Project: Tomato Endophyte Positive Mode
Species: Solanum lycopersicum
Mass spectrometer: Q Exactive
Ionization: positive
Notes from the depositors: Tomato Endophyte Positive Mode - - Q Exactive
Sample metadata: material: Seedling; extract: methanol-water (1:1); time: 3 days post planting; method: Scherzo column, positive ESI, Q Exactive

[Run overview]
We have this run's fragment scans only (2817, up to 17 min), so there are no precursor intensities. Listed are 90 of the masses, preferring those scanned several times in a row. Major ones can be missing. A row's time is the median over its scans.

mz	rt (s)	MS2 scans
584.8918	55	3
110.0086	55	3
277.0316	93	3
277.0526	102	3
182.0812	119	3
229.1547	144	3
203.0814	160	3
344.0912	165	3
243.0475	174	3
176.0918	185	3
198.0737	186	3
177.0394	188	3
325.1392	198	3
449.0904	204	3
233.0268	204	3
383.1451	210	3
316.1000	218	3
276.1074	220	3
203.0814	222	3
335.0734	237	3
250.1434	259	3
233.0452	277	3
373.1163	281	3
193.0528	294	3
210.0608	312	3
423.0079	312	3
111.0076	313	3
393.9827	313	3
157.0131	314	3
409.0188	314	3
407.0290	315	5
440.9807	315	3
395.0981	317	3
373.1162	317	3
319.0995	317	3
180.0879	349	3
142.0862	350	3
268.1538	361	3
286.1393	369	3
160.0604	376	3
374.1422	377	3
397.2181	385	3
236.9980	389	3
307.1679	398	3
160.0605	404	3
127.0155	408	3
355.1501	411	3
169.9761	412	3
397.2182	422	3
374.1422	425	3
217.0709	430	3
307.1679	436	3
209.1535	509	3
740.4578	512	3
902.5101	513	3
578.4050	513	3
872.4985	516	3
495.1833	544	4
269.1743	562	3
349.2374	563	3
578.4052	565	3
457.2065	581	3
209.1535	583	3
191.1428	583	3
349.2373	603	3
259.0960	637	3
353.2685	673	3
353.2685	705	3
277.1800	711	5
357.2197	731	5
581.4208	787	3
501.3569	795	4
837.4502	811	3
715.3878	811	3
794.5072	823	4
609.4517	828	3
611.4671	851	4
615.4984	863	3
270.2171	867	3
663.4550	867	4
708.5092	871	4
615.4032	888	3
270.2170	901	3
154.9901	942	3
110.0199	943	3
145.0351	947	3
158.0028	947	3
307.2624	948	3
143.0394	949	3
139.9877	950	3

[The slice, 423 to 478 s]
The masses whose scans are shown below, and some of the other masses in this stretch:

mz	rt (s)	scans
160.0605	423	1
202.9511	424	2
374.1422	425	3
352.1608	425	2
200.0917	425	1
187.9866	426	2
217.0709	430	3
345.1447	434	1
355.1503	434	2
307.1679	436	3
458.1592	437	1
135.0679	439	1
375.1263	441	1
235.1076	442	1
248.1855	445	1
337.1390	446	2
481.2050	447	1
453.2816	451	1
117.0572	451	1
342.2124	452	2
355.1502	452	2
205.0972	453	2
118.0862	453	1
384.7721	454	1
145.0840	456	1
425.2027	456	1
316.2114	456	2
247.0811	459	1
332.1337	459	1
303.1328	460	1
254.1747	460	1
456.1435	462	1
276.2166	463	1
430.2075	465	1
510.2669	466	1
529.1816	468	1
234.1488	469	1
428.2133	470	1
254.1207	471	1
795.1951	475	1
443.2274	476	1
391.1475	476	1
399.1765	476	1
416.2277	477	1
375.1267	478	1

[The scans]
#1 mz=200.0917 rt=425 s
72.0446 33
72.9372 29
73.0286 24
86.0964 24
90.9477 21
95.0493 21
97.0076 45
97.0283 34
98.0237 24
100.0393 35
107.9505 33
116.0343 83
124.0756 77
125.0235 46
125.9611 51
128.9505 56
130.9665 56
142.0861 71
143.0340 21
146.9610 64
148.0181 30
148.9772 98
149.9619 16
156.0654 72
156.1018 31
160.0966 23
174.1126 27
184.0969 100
Ion C9H14NO4+, likely [M+H]+ of C9H13NO4; structure open.
Peak assignments: 72.0446: C3H6NO+; 73.0286: C3H5O2+; 86.0964: C5H12N+; 95.0493: C6H7O+; 97.0283: C5H5O2+; 98.0237: C4H4NO2+; 100.0393: C4H6NO2+; 116.0343: C4H6NO3+; 124.0756: C7H10NO+; 125.0235: C6H5O3+; 142.0861: C7H12NO2+; 143.0340: C6H7O4+; 156.0654: C7H10NO3+; 156.1018: C8H14NO2+

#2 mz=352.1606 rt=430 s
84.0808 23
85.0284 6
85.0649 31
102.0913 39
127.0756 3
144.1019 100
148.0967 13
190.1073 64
Tentative formulas, best first: C14H26NO9+, score 0.72; C15H30NO4S2+, score 0.23. Under C14H26NO9+: peaks explained: 190.1073 C8H16NO4+, 85.0649 C5H9O+, 85.0284 C4H5O2+. Precursor loses C6H10O5 to 190.1073.

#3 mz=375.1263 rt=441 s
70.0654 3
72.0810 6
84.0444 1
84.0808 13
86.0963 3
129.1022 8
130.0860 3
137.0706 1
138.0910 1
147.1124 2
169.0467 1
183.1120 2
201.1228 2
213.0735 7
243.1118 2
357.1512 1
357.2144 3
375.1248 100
Precursor loses C6H10O5 to 213.0735. Fragments with one fitting formula: 147.1124 C6H15N2O2+, 137.0706 C7H9N2O+, 130.0860 C6H12NO2+, 129.1022 C6H13N2O+, 86.0963 C5H12N+, 84.0808 C5H10N+, 72.0810 C4H10N+, 70.0654 C4H8N+.

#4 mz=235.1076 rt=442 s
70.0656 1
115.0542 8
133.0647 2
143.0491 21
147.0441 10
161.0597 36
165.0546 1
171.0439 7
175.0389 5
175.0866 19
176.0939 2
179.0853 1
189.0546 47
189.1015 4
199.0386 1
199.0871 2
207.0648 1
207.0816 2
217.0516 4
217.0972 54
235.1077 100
Composition C12H15N2O3+; not identified further.
Peak assignments: 115.0542: C9H7+; 143.0491: C10H7O+; 147.0441: C9H7O2+; 161.0597: C10H9O2+; 171.0439: C11H7O2+; 175.0389: C10H7O3+; 175.0866: C10H11N2O+; 189.0546: C11H9O3+; 189.1015: C11H13N2O+; 217.0972: C12H13N2O2+; 235.1077: precursor

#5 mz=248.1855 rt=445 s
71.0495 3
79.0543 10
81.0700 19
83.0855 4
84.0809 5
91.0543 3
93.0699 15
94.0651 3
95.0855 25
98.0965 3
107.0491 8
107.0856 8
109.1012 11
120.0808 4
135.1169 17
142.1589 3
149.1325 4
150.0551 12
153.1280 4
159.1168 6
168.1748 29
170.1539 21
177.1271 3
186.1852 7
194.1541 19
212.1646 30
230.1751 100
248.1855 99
Ion C12H26NO4+, likely [M+H]+ of C12H25NO4; structure open.
Peak assignments: 79.0543: C6H7+; 81.0700: C6H9+; 83.0855: C6H11+; 84.0809: C5H10N+; 93.0699: C7H9+; 95.0855: C7H11+; 107.0491: C7H7O+; 107.0856: C8H11+; 109.1012: C8H13+; 135.1169: C10H15+; 159.1168: C12H15+; 168.1748: C11H22N+; 170.1539: C10H20NO+; 186.1852: C11H24NO+; 194.1541: C12H20NO+; 212.1646: C12H22NO2+; 230.1751: C12H24NO3+; 248.1855: precursor

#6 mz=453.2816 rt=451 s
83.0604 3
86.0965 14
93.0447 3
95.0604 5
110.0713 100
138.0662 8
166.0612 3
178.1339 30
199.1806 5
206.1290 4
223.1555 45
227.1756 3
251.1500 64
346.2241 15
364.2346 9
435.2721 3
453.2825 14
Ion C21H37N6O5+, likely [M+H]+ of C21H36N6O5; structure open. Likely class: Polypeptides.
Peak assignments: 86.0965: C5H12N+; 95.0604: C5H7N2+; 110.0713: C5H8N3+; 138.0662: C6H8N3O+; 178.1339: C10H16N3+; 199.1806: C11H23N2O+; 206.1290: C11H16N3O+; 223.1555: C11H19N4O+; 251.1500: C12H19N4O2+; 346.2241: C18H28N5O2+; 364.2346: C18H30N5O3+; 453.2825: precursor

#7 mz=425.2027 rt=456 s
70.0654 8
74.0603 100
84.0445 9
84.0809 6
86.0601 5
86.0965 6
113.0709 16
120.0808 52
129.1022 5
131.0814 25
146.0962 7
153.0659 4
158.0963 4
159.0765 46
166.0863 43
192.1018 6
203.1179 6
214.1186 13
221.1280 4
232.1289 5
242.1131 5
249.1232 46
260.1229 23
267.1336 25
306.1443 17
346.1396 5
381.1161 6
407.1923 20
Ion C19H29N4O7+, likely [M+H]+ of C19H28N4O7; structure open.
Peak assignments: 70.0654: C4H8N+; 74.0603: C3H8NO+; 84.0445: C4H6NO+; 84.0809: C5H10N+; 86.0601: C4H8NO+; 86.0965: C5H12N+; 113.0709: C5H9N2O+; 120.0808: C8H10N+; 129.1022: C6H13N2O+; 131.0814: C5H11N2O2+; 146.0962: C10H12N+; 153.0659: C7H9N2O2+; 159.0765: C6H11N2O3+; 166.0863: C9H12NO2+; 192.1018: C11H14NO2+; 203.1179: C12H15N2O+; 214.1186: C9H16N3O3+; 221.1280: C12H17N2O2+; 232.1289: C9H18N3O4+; 242.1131: C10H16N3O4+; 249.1232: C13H17N2O3+; 267.1336: C13H19N2O4+; 306.1443: C15H20N3O4+; 346.1396: C17H20N3O5+; 407.1923: C19H27N4O6+
Ranked candidates for C19H28N4O7 [M+H]+: 0.11 CC(O)C(N)C(=O)NCC(=O)NC(C(=O)NC(Cc1ccccc1)C(=O)O)C(C)O (in silico); 0.04 CC(O)C(NC(=O)CN)C(=O)NC(C(=O)NC(Cc1ccccc1)C(=O)O)C(C)O (in silico); 0.85 not listed

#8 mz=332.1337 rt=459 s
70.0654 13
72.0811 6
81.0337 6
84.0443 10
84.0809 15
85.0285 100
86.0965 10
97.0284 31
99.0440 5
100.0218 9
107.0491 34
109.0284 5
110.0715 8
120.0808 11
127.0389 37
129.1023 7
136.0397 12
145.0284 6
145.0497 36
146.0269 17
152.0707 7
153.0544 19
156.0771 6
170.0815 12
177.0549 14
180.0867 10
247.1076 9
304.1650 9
Ion C14H22NO8+, likely [M+NH4]+ of C14H18O8; structure open. Likely class: Organooxygen compounds.
Peak assignments: 81.0337: C5H5O+; 85.0285: C4H5O2+; 97.0284: C5H5O2+; 99.0440: C5H7O2+; 107.0491: C7H7O+; 109.0284: C6H5O2+; 127.0389: C6H7O3+; 145.0284: C9H5O2+; 145.0497: C6H9O4+; 152.0707: C8H10NO2+; 153.0544: C8H9O3+; 170.0815: C8H12NO3+; 177.0549: C10H9O3+; 180.0867: C6H14NO5+
Ranked candidates for C14H18O8 [M+NH4]+: 0.24 O=C(O)Cc1ccc(OC2OC(CO)C(O)C(O)C2O)cc1; 0.05 O=C(Cc1ccc(O)cc1)OC1OC(CO)C(O)C(O)C1O (in silico); 0.04 2-Hydroxyphenylacetic acid O-b-glucoside, O=C(O)Cc1ccccc1OC1OC(CO)C(O)C(O)C1O; 0.04 Mandelic acid O-Glucopyranoside, O=C(O)C(OC1OC(CO)C(O)C(O)C1O)c1ccccc1; 0.63 not listed

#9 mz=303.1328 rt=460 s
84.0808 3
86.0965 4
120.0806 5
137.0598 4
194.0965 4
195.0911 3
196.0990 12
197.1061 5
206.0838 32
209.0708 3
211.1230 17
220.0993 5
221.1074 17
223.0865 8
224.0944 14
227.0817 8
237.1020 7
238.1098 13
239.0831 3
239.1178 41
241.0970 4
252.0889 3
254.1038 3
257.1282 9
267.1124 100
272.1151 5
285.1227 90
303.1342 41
Composition C16H19N2O4+; not identified further.
Peak assignments: 120.0806: C8H10N+; 196.0990: C13H12N2+•; 206.0838: C14H10N2+•; 211.1230: C14H15N2+; 221.1074: C15H13N2+; 223.0865: C14H11N2O+; 224.0944: C14H12N2O+•; 227.0817: C13H11N2O2+; 237.1020: C15H13N2O+; 238.1098: C15H14N2O+•; 239.1178: C15H15N2O+; 257.1282: C15H17N2O2+; 267.1124: C16H15N2O2+; 285.1227: C16H17N2O3+; 303.1342: precursor

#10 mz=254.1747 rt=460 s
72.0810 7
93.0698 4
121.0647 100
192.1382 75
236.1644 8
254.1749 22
Ion C14H24NO3+, likely [M+H]+ of C14H23NO3; structure open. Likely class: Phenols.
Peak assignments: 72.0810: C4H10N+; 93.0698: C7H9+; 121.0647: C8H9O+; 192.1382: C12H18NO+; 236.1644: C14H22NO2+; 254.1749: precursor

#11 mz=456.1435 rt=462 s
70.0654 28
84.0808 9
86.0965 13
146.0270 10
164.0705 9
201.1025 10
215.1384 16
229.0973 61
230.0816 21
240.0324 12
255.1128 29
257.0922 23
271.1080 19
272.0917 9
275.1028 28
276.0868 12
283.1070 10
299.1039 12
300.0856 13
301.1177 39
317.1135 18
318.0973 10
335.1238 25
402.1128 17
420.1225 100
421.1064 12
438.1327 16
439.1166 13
Best formula C19H25N3O8S as [M+H]+; not identified further.
Peak assignments: 70.0654: C4H8N+; 84.0808: C5H10N+; 86.0965: C5H12N+; 146.0270: C5H8NO2S+; 164.0705: C9H10NO2+; 201.1025: C12H13N2O+; 215.1384: C10H19N2O3+; 229.0973: C13H13N2O2+; 230.0816: C13H12NO3+; 240.0324: C10H10NO4S+; 255.1128: C15H15N2O2+; 257.0922: C14H13N2O3+; 271.1080: C15H15N2O3+; 275.1028: C14H15N2O4+; 283.1070: C16H15N2O3+; 301.1177: C16H17N2O4+; 317.1135: C16H17N2O5+; 335.1238: C16H19N2O6+; 402.1128: C19H20N3O5S+; 420.1225: C19H22N3O6S+; 421.1064: C19H21N2O7S+; 438.1327: C19H24N3O7S+; 439.1166: C19H23N2O8S+

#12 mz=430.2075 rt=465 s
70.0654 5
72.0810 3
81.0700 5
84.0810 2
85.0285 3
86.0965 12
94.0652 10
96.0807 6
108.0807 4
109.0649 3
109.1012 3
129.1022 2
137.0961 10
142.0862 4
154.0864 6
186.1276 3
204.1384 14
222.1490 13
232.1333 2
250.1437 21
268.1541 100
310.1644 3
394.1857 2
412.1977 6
Composition C20H32NO9+; not identified further.
Peak assignments: 70.0654: C4H8N+; 81.0700: C6H9+; 86.0965: C5H12N+; 94.0652: C6H8N+; 96.0807: C6H10N+; 137.0961: C9H13O+; 154.0864: C8H12NO2+; 204.1384: C13H18NO+; 222.1490: C13H20NO2+; 250.1437: C14H20NO3+; 268.1541: C14H22NO4+; 412.1977: C20H30NO8+

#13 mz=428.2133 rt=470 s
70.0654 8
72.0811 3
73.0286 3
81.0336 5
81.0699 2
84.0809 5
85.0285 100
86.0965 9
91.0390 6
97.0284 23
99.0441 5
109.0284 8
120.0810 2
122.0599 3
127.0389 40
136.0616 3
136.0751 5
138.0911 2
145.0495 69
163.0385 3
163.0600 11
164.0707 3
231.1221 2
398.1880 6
Ion C17H34NO11+, likely [M+NH4]+ of C17H30O11; structure open. Likely class: Fatty Acyls.
Peak assignments: 81.0336: C5H5O+; 85.0285: C4H5O2+; 91.0390: C3H7O3+; 97.0284: C5H5O2+; 99.0441: C5H7O2+; 109.0284: C6H5O2+; 127.0389: C6H7O3+; 145.0495: C6H9O4+; 163.0600: C6H11O5+
Ranked candidates for C17H30O11 [M+NH4]+: 0.35 CC(C)=CCOC1OC(COC2OC(CO)C(O)C(O)C2O)C(O)C(O)C1O; 0.03 Lentztrehalose B, CC(C)=CCOC1C(CO)OC(OC2OC(CO)C(O)C(O)C2O)C(O)C1O; 0.62 not listed

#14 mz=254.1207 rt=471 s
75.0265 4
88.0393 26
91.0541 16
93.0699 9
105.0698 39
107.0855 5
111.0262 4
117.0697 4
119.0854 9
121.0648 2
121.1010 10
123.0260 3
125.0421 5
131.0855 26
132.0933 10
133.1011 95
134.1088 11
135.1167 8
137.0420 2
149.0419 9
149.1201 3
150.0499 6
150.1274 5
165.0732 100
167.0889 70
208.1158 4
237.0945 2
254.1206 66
Composition C13H20NO2S+; not identified further. Likely class: Carboxylic acids and derivatives.
Peak assignments: 88.0393: C3H6NO2+; 91.0541: C7H7+; 93.0699: C7H9+; 105.0698: C8H9+; 107.0855: C8H11+; 117.0697: C9H9+; 119.0854: C9H11+; 121.1010: C9H13+; 125.0421: C7H9S+; 131.0855: C10H11+; 132.0933: C10H12+•; 133.1011: C10H13+; 134.1088: C10H14+•; 135.1167: C10H15+; 149.0419: C9H9S+; 150.1274: C10H16N+; 165.0732: C10H13S+; 167.0889: C10H15S+; 208.1158: C12H18NS+; 254.1206: precursor

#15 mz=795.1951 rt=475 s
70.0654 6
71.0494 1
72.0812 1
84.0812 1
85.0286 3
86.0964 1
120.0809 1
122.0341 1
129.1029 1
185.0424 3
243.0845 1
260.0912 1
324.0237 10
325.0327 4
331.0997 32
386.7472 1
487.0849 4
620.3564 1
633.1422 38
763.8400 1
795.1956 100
Precursor loses C6H10O5 to 633.1422. Fragments with one fitting formula: 85.0286 C4H5O2+, 70.0654 C4H8N+.

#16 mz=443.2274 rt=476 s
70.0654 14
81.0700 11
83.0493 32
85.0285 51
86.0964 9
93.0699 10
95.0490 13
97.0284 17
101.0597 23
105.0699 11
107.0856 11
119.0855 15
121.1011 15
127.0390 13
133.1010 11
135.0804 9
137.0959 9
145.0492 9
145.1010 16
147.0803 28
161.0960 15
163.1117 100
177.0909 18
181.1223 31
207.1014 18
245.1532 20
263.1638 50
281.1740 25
Precursor loses C6H10O5 to 281.1740, C6H12O6 to 263.1638. Fragments with one fitting formula: 163.1117 C11H15O+, 145.1010 C11H13+, 137.0959 C9H13O+, 135.0804 C9H11O+, 133.1010 C10H13+, 127.0390 C6H7O3+, 121.1011 C9H13+, 119.0855 C9H11+, 107.0856 C8H11+, 105.0699 C8H9+, 101.0597 C5H9O2+, 97.0284 C5H5O2+, 95.0490 C6H7O+, 93.0699 C7H9+, 86.0964 C5H12N+, 85.0285 C4H5O2+, 83.0493 C5H7O+, 81.0700 C6H9+, 70.0654 C4H8N+.

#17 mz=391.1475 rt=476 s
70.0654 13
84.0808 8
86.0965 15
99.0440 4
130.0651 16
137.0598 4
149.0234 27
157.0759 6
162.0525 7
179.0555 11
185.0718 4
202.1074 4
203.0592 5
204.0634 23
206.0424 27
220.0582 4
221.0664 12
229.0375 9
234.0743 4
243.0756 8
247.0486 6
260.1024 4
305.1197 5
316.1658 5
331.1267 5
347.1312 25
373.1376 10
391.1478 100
Precursor loses H2O to 373.1376, C2H4O2 to 331.1267. Fragments with one fitting formula: 157.0759 C10H9N2+, 130.0651 C9H8N+, 99.0440 C5H7O2+, 86.0965 C5H12N+, 84.0808 C5H10N+, 70.0654 C4H8N+.

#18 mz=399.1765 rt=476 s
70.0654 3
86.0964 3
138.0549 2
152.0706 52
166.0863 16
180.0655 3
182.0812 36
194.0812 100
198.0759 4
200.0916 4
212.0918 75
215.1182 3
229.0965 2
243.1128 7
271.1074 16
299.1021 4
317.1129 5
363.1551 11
Ion formula probably C18H27N2O8+.
Peak assignments: 152.0706: C8H10NO2+; 166.0863: C9H12NO2+; 182.0812: C9H12NO3+; 194.0812: C10H12NO3+; 200.0916: C9H14NO4+; 212.0918: C10H14NO4+; 271.1074: C15H15N2O3+; 299.1021: C16H15N2O4+; 317.1129: C16H17N2O5+; 363.1551: C18H23N2O6+

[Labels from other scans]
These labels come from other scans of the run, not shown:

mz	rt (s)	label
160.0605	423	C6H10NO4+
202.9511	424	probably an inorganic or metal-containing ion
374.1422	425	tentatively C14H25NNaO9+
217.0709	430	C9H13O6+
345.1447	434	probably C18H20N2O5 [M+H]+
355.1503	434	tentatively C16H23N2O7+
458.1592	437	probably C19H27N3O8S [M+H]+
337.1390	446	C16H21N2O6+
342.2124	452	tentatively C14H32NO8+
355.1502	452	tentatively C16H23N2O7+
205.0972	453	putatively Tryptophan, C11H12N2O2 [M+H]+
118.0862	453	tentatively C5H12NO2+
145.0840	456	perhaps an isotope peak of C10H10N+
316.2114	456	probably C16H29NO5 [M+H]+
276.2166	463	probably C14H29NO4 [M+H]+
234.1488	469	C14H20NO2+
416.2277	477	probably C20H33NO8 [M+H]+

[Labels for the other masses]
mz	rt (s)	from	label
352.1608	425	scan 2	unknown
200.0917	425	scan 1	probably C9H13NO4 [M+H]+
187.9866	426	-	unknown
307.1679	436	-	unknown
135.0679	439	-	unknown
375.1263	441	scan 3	unknown
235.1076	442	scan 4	C12H15N2O3+
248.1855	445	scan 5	probably C12H25NO4 [M+H]+
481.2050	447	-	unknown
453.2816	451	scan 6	probably C21H36N6O5 [M+H]+
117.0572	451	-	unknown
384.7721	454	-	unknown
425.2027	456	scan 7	probably C19H28N4O7 [M+H]+
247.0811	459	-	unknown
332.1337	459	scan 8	probably C14H18O8 [M+NH4]+
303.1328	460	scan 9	C16H19N2O4+
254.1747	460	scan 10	probably C14H23NO3 [M+H]+
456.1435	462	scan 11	probably C19H25N3O8S [M+H]+
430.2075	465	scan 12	C20H32NO9+
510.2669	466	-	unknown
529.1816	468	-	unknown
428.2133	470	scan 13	probably C17H30O11 [M+NH4]+
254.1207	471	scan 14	C13H20NO2S+
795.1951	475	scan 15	unknown
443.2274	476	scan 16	unknown
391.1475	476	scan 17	unknown
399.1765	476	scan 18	tentatively C18H27N2O8+
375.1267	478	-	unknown